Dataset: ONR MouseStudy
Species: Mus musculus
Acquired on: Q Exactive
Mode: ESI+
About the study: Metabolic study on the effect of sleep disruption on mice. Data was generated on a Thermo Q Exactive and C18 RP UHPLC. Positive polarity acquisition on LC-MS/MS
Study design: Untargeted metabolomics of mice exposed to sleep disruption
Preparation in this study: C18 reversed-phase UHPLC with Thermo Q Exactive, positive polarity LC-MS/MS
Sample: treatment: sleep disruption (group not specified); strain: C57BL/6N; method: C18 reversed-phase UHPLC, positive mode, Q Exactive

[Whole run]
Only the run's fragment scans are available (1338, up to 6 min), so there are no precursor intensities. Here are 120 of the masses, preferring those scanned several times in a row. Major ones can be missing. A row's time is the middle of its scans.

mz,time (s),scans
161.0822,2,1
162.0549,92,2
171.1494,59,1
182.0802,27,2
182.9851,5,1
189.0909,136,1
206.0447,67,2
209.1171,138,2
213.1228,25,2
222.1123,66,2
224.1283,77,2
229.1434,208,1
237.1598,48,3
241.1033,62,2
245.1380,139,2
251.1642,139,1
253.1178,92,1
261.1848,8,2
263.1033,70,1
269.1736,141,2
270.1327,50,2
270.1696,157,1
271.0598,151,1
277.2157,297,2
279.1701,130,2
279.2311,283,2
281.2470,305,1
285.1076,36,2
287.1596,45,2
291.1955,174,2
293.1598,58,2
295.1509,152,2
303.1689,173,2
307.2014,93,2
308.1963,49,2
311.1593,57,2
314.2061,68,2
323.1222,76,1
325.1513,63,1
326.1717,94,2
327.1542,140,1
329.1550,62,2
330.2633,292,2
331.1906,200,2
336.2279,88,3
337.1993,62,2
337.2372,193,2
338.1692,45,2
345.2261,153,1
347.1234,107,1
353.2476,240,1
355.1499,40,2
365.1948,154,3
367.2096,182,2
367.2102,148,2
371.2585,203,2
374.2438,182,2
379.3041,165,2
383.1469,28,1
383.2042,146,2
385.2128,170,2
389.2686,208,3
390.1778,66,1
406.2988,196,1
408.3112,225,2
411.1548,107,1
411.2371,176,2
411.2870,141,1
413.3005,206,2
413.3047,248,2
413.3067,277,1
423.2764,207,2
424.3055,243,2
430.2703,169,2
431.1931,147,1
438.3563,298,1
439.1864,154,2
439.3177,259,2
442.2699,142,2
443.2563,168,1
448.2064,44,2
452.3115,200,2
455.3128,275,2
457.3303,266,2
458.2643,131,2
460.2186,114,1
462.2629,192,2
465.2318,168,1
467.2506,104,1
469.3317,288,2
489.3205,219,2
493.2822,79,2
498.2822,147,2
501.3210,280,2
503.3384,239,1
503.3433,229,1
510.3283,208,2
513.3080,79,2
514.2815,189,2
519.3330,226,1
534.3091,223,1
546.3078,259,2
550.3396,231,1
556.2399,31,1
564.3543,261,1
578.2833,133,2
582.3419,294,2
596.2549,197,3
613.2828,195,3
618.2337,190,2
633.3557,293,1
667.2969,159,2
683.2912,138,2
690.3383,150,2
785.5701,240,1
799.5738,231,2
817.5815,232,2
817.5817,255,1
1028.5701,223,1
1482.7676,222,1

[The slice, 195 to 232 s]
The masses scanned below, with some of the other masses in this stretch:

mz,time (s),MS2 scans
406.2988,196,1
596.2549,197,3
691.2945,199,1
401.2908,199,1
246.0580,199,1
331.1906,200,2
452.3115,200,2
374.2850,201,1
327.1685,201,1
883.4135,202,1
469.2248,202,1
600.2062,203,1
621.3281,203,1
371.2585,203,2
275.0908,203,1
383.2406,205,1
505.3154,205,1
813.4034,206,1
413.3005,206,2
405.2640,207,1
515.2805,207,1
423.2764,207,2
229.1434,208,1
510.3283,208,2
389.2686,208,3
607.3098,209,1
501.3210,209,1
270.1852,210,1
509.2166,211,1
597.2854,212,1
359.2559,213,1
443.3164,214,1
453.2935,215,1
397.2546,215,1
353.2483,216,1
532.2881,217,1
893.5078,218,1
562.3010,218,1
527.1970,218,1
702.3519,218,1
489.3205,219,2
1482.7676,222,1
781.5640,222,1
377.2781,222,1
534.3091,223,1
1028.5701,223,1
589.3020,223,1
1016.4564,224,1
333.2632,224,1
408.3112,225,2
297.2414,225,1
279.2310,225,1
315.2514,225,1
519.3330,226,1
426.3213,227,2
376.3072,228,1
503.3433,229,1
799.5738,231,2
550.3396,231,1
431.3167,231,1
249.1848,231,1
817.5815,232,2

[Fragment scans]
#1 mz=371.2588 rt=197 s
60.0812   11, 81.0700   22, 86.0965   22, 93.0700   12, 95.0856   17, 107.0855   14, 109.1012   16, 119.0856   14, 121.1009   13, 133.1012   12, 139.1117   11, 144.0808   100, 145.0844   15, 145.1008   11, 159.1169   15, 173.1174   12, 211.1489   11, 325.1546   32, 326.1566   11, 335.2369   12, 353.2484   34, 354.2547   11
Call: Precursor loses H2O to 353.2484, 2 H2O to 335.2369. Low-mass fragments fit 144.0808 C10H10N+, 109.1012 C8H13+, 95.0856 C7H11+, 86.0965 C5H12N+, 81.0700 C6H9+. Often a marker: 86.0965 (leucine or isoleucine immonium); isomers are possible.

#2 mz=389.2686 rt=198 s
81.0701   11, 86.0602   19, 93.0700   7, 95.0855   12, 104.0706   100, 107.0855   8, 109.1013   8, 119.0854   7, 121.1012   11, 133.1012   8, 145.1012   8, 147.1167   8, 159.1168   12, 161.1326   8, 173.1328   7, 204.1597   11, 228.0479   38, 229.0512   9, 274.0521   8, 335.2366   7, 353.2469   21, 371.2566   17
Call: Precursor loses H2O to 371.2566, 2 H2O to 353.2469. Assigned product ions: 371.2566 C24H35O3+, 353.2469 C24H33O2+, 95.0855 C7H11+. Ion formula probably C24H37O4+. Some main peaks are unassigned, so the spectrum may be mixed.

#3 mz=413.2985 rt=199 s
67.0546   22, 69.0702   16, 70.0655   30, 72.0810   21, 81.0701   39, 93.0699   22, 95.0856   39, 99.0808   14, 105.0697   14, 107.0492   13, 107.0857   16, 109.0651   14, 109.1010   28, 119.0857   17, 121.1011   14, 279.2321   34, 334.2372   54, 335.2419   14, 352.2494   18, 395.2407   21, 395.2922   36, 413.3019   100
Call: Low-mass fragments fit 109.1010 C8H13+, 95.0856 C7H11+, 81.0701 C6H9+, 70.0655 C4H8N+, 67.0546 C5H7+. Often a marker: 70.0655 (proline immonium); isomers are possible. Ranked ion formulas (unconfirmed): C22H41N2O5+ 0.14.

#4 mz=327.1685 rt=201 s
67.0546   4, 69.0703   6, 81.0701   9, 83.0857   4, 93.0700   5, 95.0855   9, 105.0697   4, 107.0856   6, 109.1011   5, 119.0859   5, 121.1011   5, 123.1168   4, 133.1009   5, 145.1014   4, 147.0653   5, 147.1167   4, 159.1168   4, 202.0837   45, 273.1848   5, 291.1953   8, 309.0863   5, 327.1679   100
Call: Low-mass fragments fit 107.0856 C8H11+, 95.0855 C7H11+, 93.0700 C7H9+, 81.0701 C6H9+, 69.0703 C5H9+.

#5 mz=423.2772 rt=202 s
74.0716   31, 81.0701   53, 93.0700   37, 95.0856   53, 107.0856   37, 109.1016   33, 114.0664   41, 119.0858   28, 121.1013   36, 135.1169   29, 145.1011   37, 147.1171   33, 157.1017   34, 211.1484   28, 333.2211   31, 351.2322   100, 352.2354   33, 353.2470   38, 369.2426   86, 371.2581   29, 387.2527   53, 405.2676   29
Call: Precursor loses H2O to 405.2676. Low-mass fragments fit 145.1011 C11H13+, 107.0856 C8H11+, 95.0856 C7H11+, 93.0700 C7H9+, 81.0701 C6H9+. Ranked ion formulas (unconfirmed): C25H35N4O2+ 0.10.

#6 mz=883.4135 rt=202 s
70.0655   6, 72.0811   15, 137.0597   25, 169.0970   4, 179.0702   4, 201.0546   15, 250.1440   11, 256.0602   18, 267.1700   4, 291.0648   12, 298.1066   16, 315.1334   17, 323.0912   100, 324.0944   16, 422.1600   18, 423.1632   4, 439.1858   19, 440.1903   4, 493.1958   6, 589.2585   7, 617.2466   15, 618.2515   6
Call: Low-mass fragments fit 72.0811 C4H10N+, 70.0655 C4H8N+.

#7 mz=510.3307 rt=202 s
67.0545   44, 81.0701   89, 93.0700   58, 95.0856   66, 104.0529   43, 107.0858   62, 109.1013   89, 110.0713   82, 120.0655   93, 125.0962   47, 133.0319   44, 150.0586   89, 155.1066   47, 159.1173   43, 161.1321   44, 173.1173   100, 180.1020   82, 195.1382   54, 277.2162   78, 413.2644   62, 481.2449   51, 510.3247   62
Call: Ion formula probably C24H48NO10+. This scan alone may not settle the call.

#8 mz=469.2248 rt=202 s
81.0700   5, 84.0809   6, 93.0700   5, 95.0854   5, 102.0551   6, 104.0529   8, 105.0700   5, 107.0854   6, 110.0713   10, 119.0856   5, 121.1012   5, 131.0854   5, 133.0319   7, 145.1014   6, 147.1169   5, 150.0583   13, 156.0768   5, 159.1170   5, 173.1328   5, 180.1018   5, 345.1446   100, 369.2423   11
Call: Ion formula probably C24H37O7S+. Another ion of the same compound would help confirm this. Some main peaks are unassigned, so the spectrum may be mixed.

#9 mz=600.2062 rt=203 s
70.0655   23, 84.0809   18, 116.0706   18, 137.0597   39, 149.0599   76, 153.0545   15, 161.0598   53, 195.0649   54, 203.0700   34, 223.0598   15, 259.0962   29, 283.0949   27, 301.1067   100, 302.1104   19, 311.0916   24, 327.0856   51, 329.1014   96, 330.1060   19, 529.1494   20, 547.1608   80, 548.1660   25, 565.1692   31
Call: Precursor loses H2O + NH3 to 565.1692. Ion formula probably C30H34NO12+.

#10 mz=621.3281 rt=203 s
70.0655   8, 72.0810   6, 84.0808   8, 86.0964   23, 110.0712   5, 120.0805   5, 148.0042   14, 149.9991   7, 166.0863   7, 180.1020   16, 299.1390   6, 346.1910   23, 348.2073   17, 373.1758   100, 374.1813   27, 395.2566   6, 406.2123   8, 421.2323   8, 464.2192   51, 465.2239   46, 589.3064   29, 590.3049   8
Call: Ion formula probably C34H45N4O7+.

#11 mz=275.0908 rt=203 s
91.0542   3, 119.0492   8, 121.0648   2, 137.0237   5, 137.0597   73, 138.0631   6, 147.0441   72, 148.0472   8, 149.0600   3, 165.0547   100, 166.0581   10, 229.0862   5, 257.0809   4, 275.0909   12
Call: Ion C15H15O5+, likely [M+H]+ of C15H14O5; structure open. Likely class: Stilbenes.
Candidates for C15H14O5 [M+H]+, with the chance of each:
- 1,2-bis(3,4-dihydroxyphenyl)propan-1-one, CC(C(=O)c1ccc(O)c(O)c1)c1ccc(O)c(O)c1, p=0.18
- other, p=0.82

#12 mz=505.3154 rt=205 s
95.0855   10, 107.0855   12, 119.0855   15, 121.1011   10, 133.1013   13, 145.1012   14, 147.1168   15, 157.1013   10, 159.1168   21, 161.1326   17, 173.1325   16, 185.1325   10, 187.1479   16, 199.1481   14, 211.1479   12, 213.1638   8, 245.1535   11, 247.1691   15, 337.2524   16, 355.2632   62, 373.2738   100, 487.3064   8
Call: Fragments: 373.2738 C24H37O3+, 355.2632 C24H35O2+. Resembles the [M+H]+ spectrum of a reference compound (CC(CCC(=O)OCC=CCO)C1CCC2C3C(=O)CC4CC(O)CCC4(C)C3CCC12C, m/z 461.3262); the precursor differs by +CO2. (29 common, 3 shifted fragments) Formula C29H44O7, [M+H]+. The link is tentative.

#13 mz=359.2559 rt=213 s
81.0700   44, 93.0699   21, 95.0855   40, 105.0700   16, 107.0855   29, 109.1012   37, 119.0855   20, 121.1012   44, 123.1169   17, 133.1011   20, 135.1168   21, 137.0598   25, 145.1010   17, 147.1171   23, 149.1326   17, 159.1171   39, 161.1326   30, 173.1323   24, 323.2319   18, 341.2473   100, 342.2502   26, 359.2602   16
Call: Assigned ions: 341.2473 C23H33O2+, 161.1326 C12H17+, 159.1171 C12H15+, 109.1012 C8H13+, 95.0855 C7H11+, 81.0700 C6H9+. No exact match. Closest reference: Deoxycholic acid, CC(CCC(=O)O)C1CCC2C3CCC4CC(O)CCC4(C)C3CC(O)C12C ([M+H-H2O]+ 375.2894), shifted by -16.0313 (-CH4). 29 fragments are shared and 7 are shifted. Ion formula C23H35O3+. The scaffold is a hypothesis.

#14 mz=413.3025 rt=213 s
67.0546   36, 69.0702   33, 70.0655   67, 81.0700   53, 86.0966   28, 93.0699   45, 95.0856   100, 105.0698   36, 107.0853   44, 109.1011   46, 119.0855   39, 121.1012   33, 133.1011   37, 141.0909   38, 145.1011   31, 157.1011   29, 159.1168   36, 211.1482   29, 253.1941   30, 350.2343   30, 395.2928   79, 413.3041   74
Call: Precursor loses H2O to 395.2928. Low-mass fragments fit 109.1011 C8H13+, 95.0856 C7H11+, 93.0699 C7H9+, 81.0700 C6H9+, 70.0655 C4H8N+. Often a marker: 70.0655 (proline immonium); isomers are possible. Ranked ion formulas (unconfirmed): C22H41N2O5+ 0.34.

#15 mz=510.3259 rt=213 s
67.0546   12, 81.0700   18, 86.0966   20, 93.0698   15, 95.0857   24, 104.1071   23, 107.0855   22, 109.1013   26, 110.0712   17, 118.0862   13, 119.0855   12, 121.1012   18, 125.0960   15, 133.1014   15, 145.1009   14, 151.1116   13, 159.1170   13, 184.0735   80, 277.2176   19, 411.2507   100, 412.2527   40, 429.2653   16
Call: Low-mass fragments fit 109.1013 C8H13+, 107.0855 C8H11+, 104.1071 C5H14NO+, 95.0857 C7H11+, 86.0966 C5H12N+. Often a marker: 104.1071 (choline); isomers are possible.

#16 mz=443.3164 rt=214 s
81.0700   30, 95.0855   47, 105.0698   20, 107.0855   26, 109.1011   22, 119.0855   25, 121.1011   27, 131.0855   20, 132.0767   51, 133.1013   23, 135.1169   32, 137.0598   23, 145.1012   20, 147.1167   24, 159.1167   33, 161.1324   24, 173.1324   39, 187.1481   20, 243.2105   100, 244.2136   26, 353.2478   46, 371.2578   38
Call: Low-mass fragments fit 173.1324 C13H17+, 159.1167 C12H15+, 135.1169 C10H15+, 95.0855 C7H11+, 81.0700 C6H9+.

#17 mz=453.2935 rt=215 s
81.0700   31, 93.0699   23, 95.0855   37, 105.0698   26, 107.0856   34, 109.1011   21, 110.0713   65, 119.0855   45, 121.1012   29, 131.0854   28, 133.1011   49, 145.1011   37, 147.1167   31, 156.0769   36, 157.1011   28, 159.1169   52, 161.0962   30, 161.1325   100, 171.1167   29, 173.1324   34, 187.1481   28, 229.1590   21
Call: Ion formula probably C24H41N2O6+. Another ion of the same compound would help confirm this.

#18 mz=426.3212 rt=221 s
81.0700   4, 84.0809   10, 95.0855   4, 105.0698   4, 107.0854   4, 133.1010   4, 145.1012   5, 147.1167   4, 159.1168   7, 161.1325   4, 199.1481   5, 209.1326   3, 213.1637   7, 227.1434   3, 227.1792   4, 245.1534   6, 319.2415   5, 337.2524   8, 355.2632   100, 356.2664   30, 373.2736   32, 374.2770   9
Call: Composition C24H44NO5+; not identified further. Likely class: Steroids and steroid derivatives.

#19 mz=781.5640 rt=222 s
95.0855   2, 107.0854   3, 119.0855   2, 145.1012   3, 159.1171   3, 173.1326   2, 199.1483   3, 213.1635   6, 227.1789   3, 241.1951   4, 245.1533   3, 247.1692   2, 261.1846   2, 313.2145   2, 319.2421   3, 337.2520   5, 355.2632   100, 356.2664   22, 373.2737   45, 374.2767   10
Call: Ion formula probably C48H77O8+. Another ion of the same compound would help confirm this.

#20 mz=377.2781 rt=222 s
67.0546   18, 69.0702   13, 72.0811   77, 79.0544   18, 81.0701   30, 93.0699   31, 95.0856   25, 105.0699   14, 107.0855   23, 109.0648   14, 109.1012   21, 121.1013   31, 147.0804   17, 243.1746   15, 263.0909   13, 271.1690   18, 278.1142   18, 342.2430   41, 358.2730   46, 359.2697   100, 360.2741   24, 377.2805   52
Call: Assigned product ions: 359.2697 C22H35N2O2+, 342.2430 C22H32NO2+, 93.0699 C7H9+, 72.0811 C4H10N+. Ion C22H37N2O3+, likely [M+H]+ of C22H36N2O3; structure open.

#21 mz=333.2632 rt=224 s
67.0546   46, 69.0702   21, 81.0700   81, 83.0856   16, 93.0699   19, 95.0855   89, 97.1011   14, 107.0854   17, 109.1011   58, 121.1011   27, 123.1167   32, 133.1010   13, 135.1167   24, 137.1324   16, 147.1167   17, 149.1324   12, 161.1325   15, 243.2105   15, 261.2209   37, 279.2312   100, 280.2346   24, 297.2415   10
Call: Ion C18H37O5+, likely [M+H]+ of C18H36O5; structure open. Likely class: Fatty Acyls.
Candidates for C18H36O5 [M+H]+, with the chance of each:
- CCCCCC(O)C(O)CC(O)CCCCCCCCC(=O)O (in silico), p=0.05
- 9,10,13-trihydroxystearic acid, CCCCCC(O)CCC(O)C(O)CCCCCCCC(=O)O, p=0.04
- 9,12,13-trihydroxyoctadecanoic acid, CCCCCC(O)C(O)CCC(O)CCCCCCCC(=O)O (in silico), p=0.03
- other, p=0.88

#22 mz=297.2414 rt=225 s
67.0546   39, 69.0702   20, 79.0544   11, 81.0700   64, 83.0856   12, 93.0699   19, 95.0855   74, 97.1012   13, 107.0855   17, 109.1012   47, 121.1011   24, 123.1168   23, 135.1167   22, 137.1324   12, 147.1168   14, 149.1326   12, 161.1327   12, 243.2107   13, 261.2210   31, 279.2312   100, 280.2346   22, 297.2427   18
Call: Comes out with scan 21, and the two masses fit one molecule, C18H36O5, as [M+H]+ there and [M+H-2H2O]+ here. The ion is then C18H33O3+.

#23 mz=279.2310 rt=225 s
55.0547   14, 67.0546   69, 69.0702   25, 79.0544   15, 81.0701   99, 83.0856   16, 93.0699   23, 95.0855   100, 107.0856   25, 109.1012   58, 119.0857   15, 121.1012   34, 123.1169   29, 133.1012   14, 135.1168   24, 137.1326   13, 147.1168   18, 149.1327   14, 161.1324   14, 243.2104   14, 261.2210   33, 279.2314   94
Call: Composition C18H31O2+; not identified further. Likely class: Fatty Acyls.

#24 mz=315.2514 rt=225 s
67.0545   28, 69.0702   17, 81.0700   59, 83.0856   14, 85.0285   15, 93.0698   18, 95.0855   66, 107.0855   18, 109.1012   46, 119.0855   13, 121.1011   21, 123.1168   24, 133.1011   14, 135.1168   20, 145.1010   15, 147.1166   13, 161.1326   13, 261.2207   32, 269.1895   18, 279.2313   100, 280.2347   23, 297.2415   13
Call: Comes out with scan 21, and the two masses fit one molecule, C18H36O5, as [M+H]+ there and [M+H-H2O]+ here. Going by this scan only: Precursor loses H2O to 297.2415, 2 H2O to 279.2313, 3 H2O to 261.2207. A weak lead: FA 18:1;O2, C18H34O4, [M+H]+.

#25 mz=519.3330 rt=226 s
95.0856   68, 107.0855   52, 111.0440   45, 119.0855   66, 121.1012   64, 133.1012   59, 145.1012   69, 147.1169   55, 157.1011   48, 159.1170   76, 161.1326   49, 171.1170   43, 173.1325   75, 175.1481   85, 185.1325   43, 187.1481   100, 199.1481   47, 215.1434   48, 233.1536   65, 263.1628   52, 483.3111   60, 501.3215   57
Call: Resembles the [M+H-H2O]+ spectrum of Arjungenin (CC1(C)CCC2(C(=O)O)CCC3(C)C(=CCC4C5(C)CC(O)C(O)C(C)(CO)C5CCC43C)C2C1O, m/z 487.3418); the precursor differs by +O2. (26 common, 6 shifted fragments) Ion formula C30H47O7+. The link is tentative.

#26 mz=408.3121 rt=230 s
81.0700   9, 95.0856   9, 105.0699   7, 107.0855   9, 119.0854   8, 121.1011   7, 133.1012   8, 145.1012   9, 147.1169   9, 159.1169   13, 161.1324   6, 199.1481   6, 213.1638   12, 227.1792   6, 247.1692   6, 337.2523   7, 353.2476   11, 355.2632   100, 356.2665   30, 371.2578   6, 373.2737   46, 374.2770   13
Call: Precursor loses H2O + NH3 to 373.2737. Tentatively 7alpha-hydroxy-3-oxo-5beta-cholan-24-oate, CC(CCC(=O)O)C1CCC2C3C(O)CC4CC(=O)CCC4(C)C3CCC12C or a related isomer (C24H38O4, [M+NH4]+). Likely class: Steroids and steroid derivatives.

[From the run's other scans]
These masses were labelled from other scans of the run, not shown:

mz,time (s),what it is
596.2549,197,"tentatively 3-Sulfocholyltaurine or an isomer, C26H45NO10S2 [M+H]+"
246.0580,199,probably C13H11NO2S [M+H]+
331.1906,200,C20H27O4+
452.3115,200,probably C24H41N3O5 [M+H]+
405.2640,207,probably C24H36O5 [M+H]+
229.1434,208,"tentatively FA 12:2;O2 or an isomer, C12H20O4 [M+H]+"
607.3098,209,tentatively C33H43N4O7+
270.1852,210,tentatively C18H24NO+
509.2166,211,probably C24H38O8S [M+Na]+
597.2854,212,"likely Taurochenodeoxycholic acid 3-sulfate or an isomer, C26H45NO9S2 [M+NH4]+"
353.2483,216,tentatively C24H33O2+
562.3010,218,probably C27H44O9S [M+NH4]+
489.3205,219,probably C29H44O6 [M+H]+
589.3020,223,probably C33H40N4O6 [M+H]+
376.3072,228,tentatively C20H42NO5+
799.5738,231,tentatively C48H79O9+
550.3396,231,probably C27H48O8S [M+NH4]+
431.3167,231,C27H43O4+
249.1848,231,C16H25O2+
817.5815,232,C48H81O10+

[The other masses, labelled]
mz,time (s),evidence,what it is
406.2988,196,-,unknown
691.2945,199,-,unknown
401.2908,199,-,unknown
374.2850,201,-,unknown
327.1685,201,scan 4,unknown
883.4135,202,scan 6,unknown
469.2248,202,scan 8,tentatively C24H37O7S+ (the spectrum may be mixed)
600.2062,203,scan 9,tentatively C30H34NO12+
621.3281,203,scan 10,tentatively C34H45N4O7+
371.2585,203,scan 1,unknown
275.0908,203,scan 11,probably C15H14O5 [M+H]+
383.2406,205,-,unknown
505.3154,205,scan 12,probably C29H44O7 [M+H]+
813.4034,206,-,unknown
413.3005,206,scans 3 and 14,unknown
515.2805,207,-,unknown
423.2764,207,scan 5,unknown
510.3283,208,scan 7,tentatively C24H48NO10+
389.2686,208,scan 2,tentatively C24H37O4+ (the spectrum may be mixed)
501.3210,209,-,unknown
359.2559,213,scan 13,C23H35O3+
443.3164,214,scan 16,unknown
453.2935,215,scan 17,tentatively C24H41N2O6+
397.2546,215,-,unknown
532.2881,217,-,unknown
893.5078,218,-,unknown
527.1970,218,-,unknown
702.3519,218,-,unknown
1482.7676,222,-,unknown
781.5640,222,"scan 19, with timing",probably [2M+H]+ of the molecule that gives 408.3112 (tentatively 7alpha-hydroxy-3-oxo-5beta-cholan-24-oate or an isomer)
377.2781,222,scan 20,probably C22H36N2O3 [M+H]+
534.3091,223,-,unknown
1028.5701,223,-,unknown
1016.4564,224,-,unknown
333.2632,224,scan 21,probably C18H36O5 [M+H]+
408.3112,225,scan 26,"tentatively 7alpha-hydroxy-3-oxo-5beta-cholan-24-oate or an isomer, C24H38O4 [M+NH4]+"
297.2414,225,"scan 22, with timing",probably [M+H-H2O]+ of the molecule that gives 315.2514 (tentatively FA 18:1;O2)
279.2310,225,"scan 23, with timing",probably [M+H-2H2O]+ of the molecule that gives 315.2514 (tentatively FA 18:1;O2)
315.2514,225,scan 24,"tentatively FA 18:1;O2, C18H34O4 [M+H]+"
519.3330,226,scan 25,C30H47O7+
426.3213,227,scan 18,C24H44NO5+
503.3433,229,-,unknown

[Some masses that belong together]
- At 225 s, 2 masses probably come from one molecule, tentatively 7alpha-hydroxy-3-oxo-5beta-cholan-24-oate or an isomer (C24H38O4): 408.3112 [M+NH4]+ and 781.5640 [2M+H]+.
- At 225 s, 3 masses probably come from one molecule, tentatively FA 18:1;O2 (C18H34O4): 315.2514 [M+H]+, 297.2414 [M+H-H2O]+ and 279.2310 [M+H-2H2O]+.